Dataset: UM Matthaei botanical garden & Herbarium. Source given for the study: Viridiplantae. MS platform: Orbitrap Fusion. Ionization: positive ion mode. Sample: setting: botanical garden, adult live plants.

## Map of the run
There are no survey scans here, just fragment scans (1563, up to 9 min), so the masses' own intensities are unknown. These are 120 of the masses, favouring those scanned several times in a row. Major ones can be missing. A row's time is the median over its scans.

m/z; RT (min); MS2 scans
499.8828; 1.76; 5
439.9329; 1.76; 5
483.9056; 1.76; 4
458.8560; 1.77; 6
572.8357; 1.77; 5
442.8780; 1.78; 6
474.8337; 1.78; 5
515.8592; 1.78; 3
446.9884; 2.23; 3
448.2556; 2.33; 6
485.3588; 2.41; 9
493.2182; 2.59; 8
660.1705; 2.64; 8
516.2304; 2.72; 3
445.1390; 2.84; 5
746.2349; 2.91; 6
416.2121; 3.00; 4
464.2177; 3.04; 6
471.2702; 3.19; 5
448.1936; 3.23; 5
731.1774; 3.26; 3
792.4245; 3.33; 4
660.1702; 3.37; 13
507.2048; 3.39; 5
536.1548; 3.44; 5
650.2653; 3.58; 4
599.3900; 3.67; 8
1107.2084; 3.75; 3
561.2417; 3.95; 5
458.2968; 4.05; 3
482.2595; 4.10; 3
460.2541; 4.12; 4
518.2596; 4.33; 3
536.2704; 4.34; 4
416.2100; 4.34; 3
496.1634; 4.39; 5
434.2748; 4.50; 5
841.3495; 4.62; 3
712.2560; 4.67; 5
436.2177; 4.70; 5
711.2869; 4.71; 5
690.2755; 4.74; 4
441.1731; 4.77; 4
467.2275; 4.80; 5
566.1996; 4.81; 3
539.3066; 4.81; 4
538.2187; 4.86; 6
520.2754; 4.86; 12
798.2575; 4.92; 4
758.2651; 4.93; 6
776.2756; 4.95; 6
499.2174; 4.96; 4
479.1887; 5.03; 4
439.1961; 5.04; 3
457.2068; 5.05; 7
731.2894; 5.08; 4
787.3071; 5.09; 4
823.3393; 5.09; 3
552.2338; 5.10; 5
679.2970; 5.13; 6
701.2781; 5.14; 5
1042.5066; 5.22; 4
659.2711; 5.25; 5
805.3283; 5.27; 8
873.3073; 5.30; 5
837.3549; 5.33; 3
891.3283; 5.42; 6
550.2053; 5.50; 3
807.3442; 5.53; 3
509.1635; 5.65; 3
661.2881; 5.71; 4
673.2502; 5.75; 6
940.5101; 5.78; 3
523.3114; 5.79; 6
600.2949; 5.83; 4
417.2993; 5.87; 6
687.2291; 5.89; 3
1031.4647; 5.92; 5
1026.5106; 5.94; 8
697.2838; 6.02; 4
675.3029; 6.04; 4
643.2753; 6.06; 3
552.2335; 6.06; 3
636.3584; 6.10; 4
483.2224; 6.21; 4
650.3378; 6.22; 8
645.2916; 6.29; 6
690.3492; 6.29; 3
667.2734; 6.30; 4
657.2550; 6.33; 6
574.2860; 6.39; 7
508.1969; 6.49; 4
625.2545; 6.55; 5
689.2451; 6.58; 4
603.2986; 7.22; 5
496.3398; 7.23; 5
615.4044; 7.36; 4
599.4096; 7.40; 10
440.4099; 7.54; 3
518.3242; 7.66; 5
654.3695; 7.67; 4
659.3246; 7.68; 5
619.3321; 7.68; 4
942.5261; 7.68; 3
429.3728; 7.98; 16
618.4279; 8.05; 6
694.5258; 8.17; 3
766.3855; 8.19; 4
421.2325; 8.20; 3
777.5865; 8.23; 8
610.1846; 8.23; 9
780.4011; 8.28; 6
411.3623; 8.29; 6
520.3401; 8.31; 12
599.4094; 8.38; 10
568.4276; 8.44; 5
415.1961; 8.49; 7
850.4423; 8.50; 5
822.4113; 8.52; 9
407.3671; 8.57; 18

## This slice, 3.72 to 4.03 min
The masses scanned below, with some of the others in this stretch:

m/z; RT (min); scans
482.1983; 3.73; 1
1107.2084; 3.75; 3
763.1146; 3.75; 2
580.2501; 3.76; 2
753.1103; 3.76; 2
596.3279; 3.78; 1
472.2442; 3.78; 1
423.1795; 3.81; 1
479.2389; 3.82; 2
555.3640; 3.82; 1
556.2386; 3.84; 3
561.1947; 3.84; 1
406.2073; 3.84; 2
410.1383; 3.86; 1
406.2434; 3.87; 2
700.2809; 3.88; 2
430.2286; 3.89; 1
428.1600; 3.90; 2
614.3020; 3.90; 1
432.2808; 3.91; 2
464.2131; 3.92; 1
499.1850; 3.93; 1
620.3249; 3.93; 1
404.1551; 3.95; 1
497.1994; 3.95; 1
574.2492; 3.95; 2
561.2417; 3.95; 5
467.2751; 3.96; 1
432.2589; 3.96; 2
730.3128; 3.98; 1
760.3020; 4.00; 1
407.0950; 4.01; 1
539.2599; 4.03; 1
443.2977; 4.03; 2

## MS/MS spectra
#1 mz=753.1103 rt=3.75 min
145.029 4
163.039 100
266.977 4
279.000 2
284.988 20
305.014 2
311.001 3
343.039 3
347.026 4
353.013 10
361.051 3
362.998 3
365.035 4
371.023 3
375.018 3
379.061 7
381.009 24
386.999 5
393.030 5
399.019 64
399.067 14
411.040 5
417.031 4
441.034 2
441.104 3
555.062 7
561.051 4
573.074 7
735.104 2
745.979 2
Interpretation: Candidate ion formulas, none certain: C26H29N2O24+, score 0.18.

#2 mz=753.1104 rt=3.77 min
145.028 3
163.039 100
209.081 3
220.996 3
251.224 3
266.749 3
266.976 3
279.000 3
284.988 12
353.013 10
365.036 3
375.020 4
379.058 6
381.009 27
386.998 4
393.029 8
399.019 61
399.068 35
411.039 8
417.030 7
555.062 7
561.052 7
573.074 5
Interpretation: Candidate ion formulas, none certain: C26H29N2O24+, score 0.17.

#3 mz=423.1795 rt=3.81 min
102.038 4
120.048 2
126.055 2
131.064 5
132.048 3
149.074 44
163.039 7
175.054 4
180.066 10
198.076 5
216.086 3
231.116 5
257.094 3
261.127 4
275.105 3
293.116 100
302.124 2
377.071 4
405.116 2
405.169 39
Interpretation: C17H31N2O8S+; most likely C17H30N2O8S as [M+H]+. No structure assigned.
Possible structures for C17H30N2O8S [M+H]+ (probability): CC(C)(CO)C(O)C(=O)NCCC(=O)NCCSC(=O)CC(O)CCC(=O)O 0.11; CC(O)(CC(=O)O)CC(=O)SCCNC(=O)CCNC(=O)C(O)C(C)(C)CO (in silico) 0.05; none of these 0.84
Peak formulas, by exact mass: 131.064 = C5H11N2S+; 149.074 = C5H13N2OS+; 163.039 = C9H7O3+; 180.066 = C9H10NO3+; 198.076 = C9H12NO4+; 231.116 = C10H19N2O2S+; 293.116 = C11H21N2O5S+; 405.169 = C17H29N2O7S+

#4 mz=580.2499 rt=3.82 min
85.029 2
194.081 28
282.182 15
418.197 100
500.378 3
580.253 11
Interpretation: C27H38N3O11+; most likely C27H37N3O11 as [M+H]+. No structure assigned.
Peak formulas, by exact mass: 194.081 = C10H12NO3+; 282.182 = C14H24N3O3+; 418.197 = C21H28N3O6+; 580.253 = C27H38N3O11+ precursor

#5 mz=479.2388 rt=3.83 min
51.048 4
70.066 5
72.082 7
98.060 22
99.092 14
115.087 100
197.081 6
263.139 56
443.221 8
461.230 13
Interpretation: C24H35N2O8+; most likely C24H34N2O8 as [M+H]+. No structure assigned.
Peak formulas, by exact mass: 70.066 = C4H8N+; 72.082 = C4H10N+; 98.060 = C5H8NO+; 99.092 = C5H11N2+; 115.087 = C5H11N2O+; 197.081 = C10H13O4+; 263.139 = C14H19N2O3+; 461.230 = C24H33N2O7+

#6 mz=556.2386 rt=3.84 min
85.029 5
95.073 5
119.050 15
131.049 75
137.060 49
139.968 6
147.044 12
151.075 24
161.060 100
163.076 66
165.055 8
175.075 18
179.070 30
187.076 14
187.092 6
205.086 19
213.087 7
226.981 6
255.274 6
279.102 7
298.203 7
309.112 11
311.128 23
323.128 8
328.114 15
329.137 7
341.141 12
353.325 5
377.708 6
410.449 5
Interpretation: [M+NH4]+ of C26H34O12; a weak lead is COc1cc(C(OC2OC(CO)C(O)C(O)C2O)C(CO)Oc2ccc(C=CCO)cc2OC)ccc1O or something close to it.
Peak formulas, by exact mass: 85.029 = C4H5O2+; 119.050 = C8H7O+; 131.049 = C9H7O+; 137.060 = C8H9O2+; 147.044 = C9H7O2+; 151.075 = C9H11O2+; 161.060 = C10H9O2+; 163.076 = C10H11O2+; 165.055 = C9H9O3+; 175.075 = C11H11O2+; 179.070 = C10H11O3+; 187.076 = C12H11O2+; 205.086 = C12H13O3+; 279.102 = C18H15O3+

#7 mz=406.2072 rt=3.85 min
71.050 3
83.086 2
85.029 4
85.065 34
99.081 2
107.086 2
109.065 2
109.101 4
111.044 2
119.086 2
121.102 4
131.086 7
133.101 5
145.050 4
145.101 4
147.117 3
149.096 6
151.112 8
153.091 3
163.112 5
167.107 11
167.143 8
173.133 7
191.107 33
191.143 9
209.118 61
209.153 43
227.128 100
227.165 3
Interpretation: C18H32NO9+; most likely C18H28O9 as [M+NH4]+. No structure assigned. Class: Fatty Acyls.
Peak formulas, by exact mass: 85.029 = C4H5O2+; 85.065 = C5H9O+; 109.101 = C8H13+; 131.086 = C10H11+; 133.101 = C10H13+; 145.101 = C11H13+; 149.096 = C10H13O+; 151.112 = C10H15O+; 163.112 = C11H15O+; 167.107 = C10H15O2+; 167.143 = C11H19O+; 173.133 = C13H17+; 191.107 = C12H15O2+; 191.143 = C13H19O+; 209.118 = C12H17O3+; 209.153 = C13H21O2+; 227.128 = C12H19O4+

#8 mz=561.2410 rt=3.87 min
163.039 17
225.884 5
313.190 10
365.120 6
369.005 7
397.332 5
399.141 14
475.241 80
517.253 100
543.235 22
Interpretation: Neutral losses: CO2 to 517.253, C3H2O3 to 475.241.

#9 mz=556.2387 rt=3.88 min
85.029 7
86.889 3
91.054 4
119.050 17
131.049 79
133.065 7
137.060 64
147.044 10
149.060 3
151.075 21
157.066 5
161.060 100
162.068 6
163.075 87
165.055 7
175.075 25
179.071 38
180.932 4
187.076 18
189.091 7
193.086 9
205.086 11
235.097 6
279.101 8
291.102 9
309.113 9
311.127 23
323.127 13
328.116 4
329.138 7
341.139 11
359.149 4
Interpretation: [M+NH4]+ of C26H34O12; a weak lead is COc1cc(C(OC2OC(CO)C(O)C(O)C2O)C(CO)Oc2ccc(C=CCO)cc2OC)ccc1O or something close to it.
Peak formulas, by exact mass: 85.029 = C4H5O2+; 91.054 = C7H7+; 119.050 = C8H7O+; 131.049 = C9H7O+; 133.065 = C9H9O+; 137.060 = C8H9O2+; 147.044 = C9H7O2+; 151.075 = C9H11O2+; 161.060 = C10H9O2+; 163.075 = C10H11O2+; 165.055 = C9H9O3+; 175.075 = C11H11O2+; 179.071 = C10H11O3+; 187.076 = C12H11O2+; 189.091 = C12H13O2+; 193.086 = C11H13O3+; 205.086 = C12H13O3+; 235.097 = C13H15O4+; 279.101 = C18H15O3+; 291.102 = C19H15O3+; 329.138 = C19H21O5+; 359.149 = C20H23O6+

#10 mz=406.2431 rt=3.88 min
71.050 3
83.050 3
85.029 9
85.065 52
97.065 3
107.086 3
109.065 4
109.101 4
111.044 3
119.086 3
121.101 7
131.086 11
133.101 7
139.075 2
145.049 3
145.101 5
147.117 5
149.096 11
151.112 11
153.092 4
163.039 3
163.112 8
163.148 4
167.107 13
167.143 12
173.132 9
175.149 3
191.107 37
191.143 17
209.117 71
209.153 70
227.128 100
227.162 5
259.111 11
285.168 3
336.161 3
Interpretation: C19H36NO8+; most likely C19H32O8 as [M+NH4]+. No structure assigned.
Peak formulas, by exact mass: 85.029 = C4H5O2+; 85.065 = C5H9O+; 121.101 = C9H13+; 131.086 = C10H11+; 133.101 = C10H13+; 145.101 = C11H13+; 147.117 = C11H15+; 149.096 = C10H13O+; 151.112 = C10H15O+; 153.092 = C9H13O2+; 163.112 = C11H15O+; 167.107 = C10H15O2+; 167.143 = C11H19O+; 173.132 = C13H17+; 191.107 = C12H15O2+; 191.143 = C13H19O+; 209.117 = C12H17O3+; 209.153 = C13H21O2+; 227.128 = C12H19O4+

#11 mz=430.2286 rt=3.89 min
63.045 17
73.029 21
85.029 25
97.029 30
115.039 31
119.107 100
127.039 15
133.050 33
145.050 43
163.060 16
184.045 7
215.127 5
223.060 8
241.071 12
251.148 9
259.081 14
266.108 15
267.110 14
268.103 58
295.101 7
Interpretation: Ion formula C17H36NO11+; adduct and structure open. Class: Fatty Acyls.
Peak formulas, by exact mass: 63.045 = C2H7O2+; 73.029 = C3H5O2+; 85.029 = C4H5O2+; 97.029 = C5H5O2+; 115.039 = C5H7O3+; 119.107 = C6H15O2+; 127.039 = C6H7O3+; 133.050 = C5H9O4+; 145.050 = C6H9O4+; 163.060 = C6H11O5+; 184.045 = C4H10NO7+; 215.127 = C11H19O4+; 223.060 = C11H11O5+; 251.148 = C11H23O6+; 268.103 = C9H18NO8+

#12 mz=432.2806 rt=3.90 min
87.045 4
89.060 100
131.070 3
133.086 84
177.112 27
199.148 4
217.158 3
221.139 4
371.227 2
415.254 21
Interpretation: [M+NH4]+ of C18H38O10, probably Nonaethylene glycol, OCCOCCOCCOCCOCCOCCOCCOCCOCCO. Class: Organooxygen compounds.
Possible structures for C18H38O10 [M+NH4]+ (probability): Nonaethylene glycol, OCCOCCOCCOCCOCCOCCOCCOCCOCCO 0.88; none of these 0.12
Peak formulas, by exact mass: 87.045 = C4H7O2+; 89.060 = C4H9O2+ (piece *CCOCCO); 133.086 = C6H13O3+ (piece *CCOCCOCCO); 177.112 = C8H17O4+ (piece *CCOCCOCCOCCO); 199.148 = C15H19+; 415.254 = C18H39O10+

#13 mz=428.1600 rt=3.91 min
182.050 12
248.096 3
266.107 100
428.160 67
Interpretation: C17H26N5O6S+; most likely C17H25N5O6S as [M+H]+. No structure assigned.
Possible structures for C17H25N5O6S [M+H]+ (probability): CSc1nc(NCC=C(C)COC2OC(CO)C(O)C(O)C2O)c2[nH]cnc2n1 (in silico) 0.11; none of these 0.89
Peak formulas, by exact mass: 182.050 = C6H8N5S+; 266.107 = C11H16N5OS+; 428.160 = C17H26N5O6S+ precursor

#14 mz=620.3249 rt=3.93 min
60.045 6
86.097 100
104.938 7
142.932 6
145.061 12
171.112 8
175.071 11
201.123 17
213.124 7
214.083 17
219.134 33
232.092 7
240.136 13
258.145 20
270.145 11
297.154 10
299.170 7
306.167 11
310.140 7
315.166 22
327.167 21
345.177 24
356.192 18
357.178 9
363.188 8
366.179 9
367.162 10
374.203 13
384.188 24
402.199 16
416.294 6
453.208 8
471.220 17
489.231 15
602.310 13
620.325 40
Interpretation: Small ions: 145.061 C5H9N2O3+, 86.097 C5H12N+.

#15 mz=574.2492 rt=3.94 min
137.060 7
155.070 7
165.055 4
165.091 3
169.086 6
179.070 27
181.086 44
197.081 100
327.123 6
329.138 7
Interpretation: C26H40NO13+; most likely C26H36O13 as [M+NH4]+. No structure assigned.
Peak formulas, by exact mass: 137.060 = C8H9O2+; 155.070 = C8H11O3+; 165.055 = C9H9O3+; 169.086 = C9H13O3+; 179.070 = C10H11O3+; 181.086 = C10H13O3+; 197.081 = C10H13O4+

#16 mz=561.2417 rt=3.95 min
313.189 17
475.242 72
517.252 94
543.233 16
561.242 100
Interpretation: Neutral losses: H2O to 543.233, CO2 to 517.252, C3H2O3 to 475.242. Candidate ion formulas, none certain: C32H37N2O5S+, score 0.38.

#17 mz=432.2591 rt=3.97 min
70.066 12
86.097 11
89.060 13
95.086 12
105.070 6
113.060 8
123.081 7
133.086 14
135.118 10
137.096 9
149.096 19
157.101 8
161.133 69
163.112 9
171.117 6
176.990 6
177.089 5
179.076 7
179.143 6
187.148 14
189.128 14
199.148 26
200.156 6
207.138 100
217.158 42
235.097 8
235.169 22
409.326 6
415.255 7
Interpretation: C21H38NO8+; most likely C21H34O8 as [M+NH4]+. No structure assigned.
Peak formulas, by exact mass: 89.060 = C4H9O2+; 95.086 = C7H11+; 105.070 = C8H9+; 113.060 = C6H9O2+; 123.081 = C8H11O+; 133.086 = C6H13O3+; 135.118 = C10H15+; 137.096 = C9H13O+; 149.096 = C10H13O+; 157.101 = C12H13+; 161.133 = C12H17+; 163.112 = C11H15O+; 171.117 = C13H15+; 179.143 = C12H19O+; 187.148 = C14H19+; 189.128 = C13H17O+; 199.148 = C15H19+; 207.138 = C13H19O2+; 217.158 = C15H21O+; 235.097 = C13H15O4+; 235.169 = C15H23O2+

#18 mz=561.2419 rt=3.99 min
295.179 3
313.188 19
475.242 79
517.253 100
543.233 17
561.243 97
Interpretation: Best ion formula, uncertain: C28H37N2O10+. A better scan would help confirm this.

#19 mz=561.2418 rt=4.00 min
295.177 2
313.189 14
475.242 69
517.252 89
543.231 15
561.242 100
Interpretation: Best ion formula, uncertain: C28H37N2O10+. A better scan would help confirm this.

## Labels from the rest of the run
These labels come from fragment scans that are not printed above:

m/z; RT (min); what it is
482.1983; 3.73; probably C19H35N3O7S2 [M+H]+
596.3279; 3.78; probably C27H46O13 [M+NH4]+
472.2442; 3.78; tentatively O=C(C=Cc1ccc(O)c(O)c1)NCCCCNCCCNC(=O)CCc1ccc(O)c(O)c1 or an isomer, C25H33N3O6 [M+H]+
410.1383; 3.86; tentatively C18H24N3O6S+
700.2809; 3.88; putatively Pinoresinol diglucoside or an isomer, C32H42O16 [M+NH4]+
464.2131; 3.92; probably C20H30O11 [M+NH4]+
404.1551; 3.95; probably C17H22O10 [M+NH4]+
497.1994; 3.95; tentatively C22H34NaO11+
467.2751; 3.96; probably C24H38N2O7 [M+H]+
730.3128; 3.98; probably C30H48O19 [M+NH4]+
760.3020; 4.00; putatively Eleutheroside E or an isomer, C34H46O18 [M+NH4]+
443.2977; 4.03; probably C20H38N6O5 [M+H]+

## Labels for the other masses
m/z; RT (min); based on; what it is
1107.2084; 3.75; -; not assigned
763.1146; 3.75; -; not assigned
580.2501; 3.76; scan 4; probably C27H37N3O11 [M+H]+
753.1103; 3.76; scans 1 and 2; not assigned
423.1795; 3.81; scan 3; probably C17H30N2O8S [M+H]+
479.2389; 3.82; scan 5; probably C24H34N2O8 [M+H]+
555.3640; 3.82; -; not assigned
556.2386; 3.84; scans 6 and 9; tentatively COc1cc(C(OC2OC(CO)C(O)C(O)C2O)C(CO)Oc2ccc(C=CCO)cc2OC)ccc1O or an isomer, C26H34O12 [M+NH4]+
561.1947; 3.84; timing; probably [M+Na]+ of the molecule that gives 556.2386 (C26H34O12)
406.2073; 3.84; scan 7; probably C18H28O9 [M+NH4]+
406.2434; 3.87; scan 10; probably C19H32O8 [M+NH4]+
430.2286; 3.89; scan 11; C17H36NO11+
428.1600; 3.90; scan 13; probably C17H25N5O6S [M+H]+
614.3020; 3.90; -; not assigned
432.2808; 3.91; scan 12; likely Nonaethylene glycol, C18H38O10 [M+NH4]+, usually a lab contaminant
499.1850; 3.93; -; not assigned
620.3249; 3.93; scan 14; not assigned
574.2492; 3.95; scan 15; probably C26H36O13 [M+NH4]+
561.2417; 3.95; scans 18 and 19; tentatively C28H37N2O10+
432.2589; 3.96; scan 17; probably C21H34O8 [M+NH4]+
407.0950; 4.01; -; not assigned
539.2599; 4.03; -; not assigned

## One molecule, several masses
- At 3.84 min, 2 masses probably come from one molecule, tentatively COc1cc(C(OC2OC(CO)C(O)C(O)C2O)C(CO)Oc2ccc(C=CCO)cc2OC)ccc1O or an isomer (C26H34O12): 556.2386 [M+NH4]+ and 561.1947 [M+Na]+.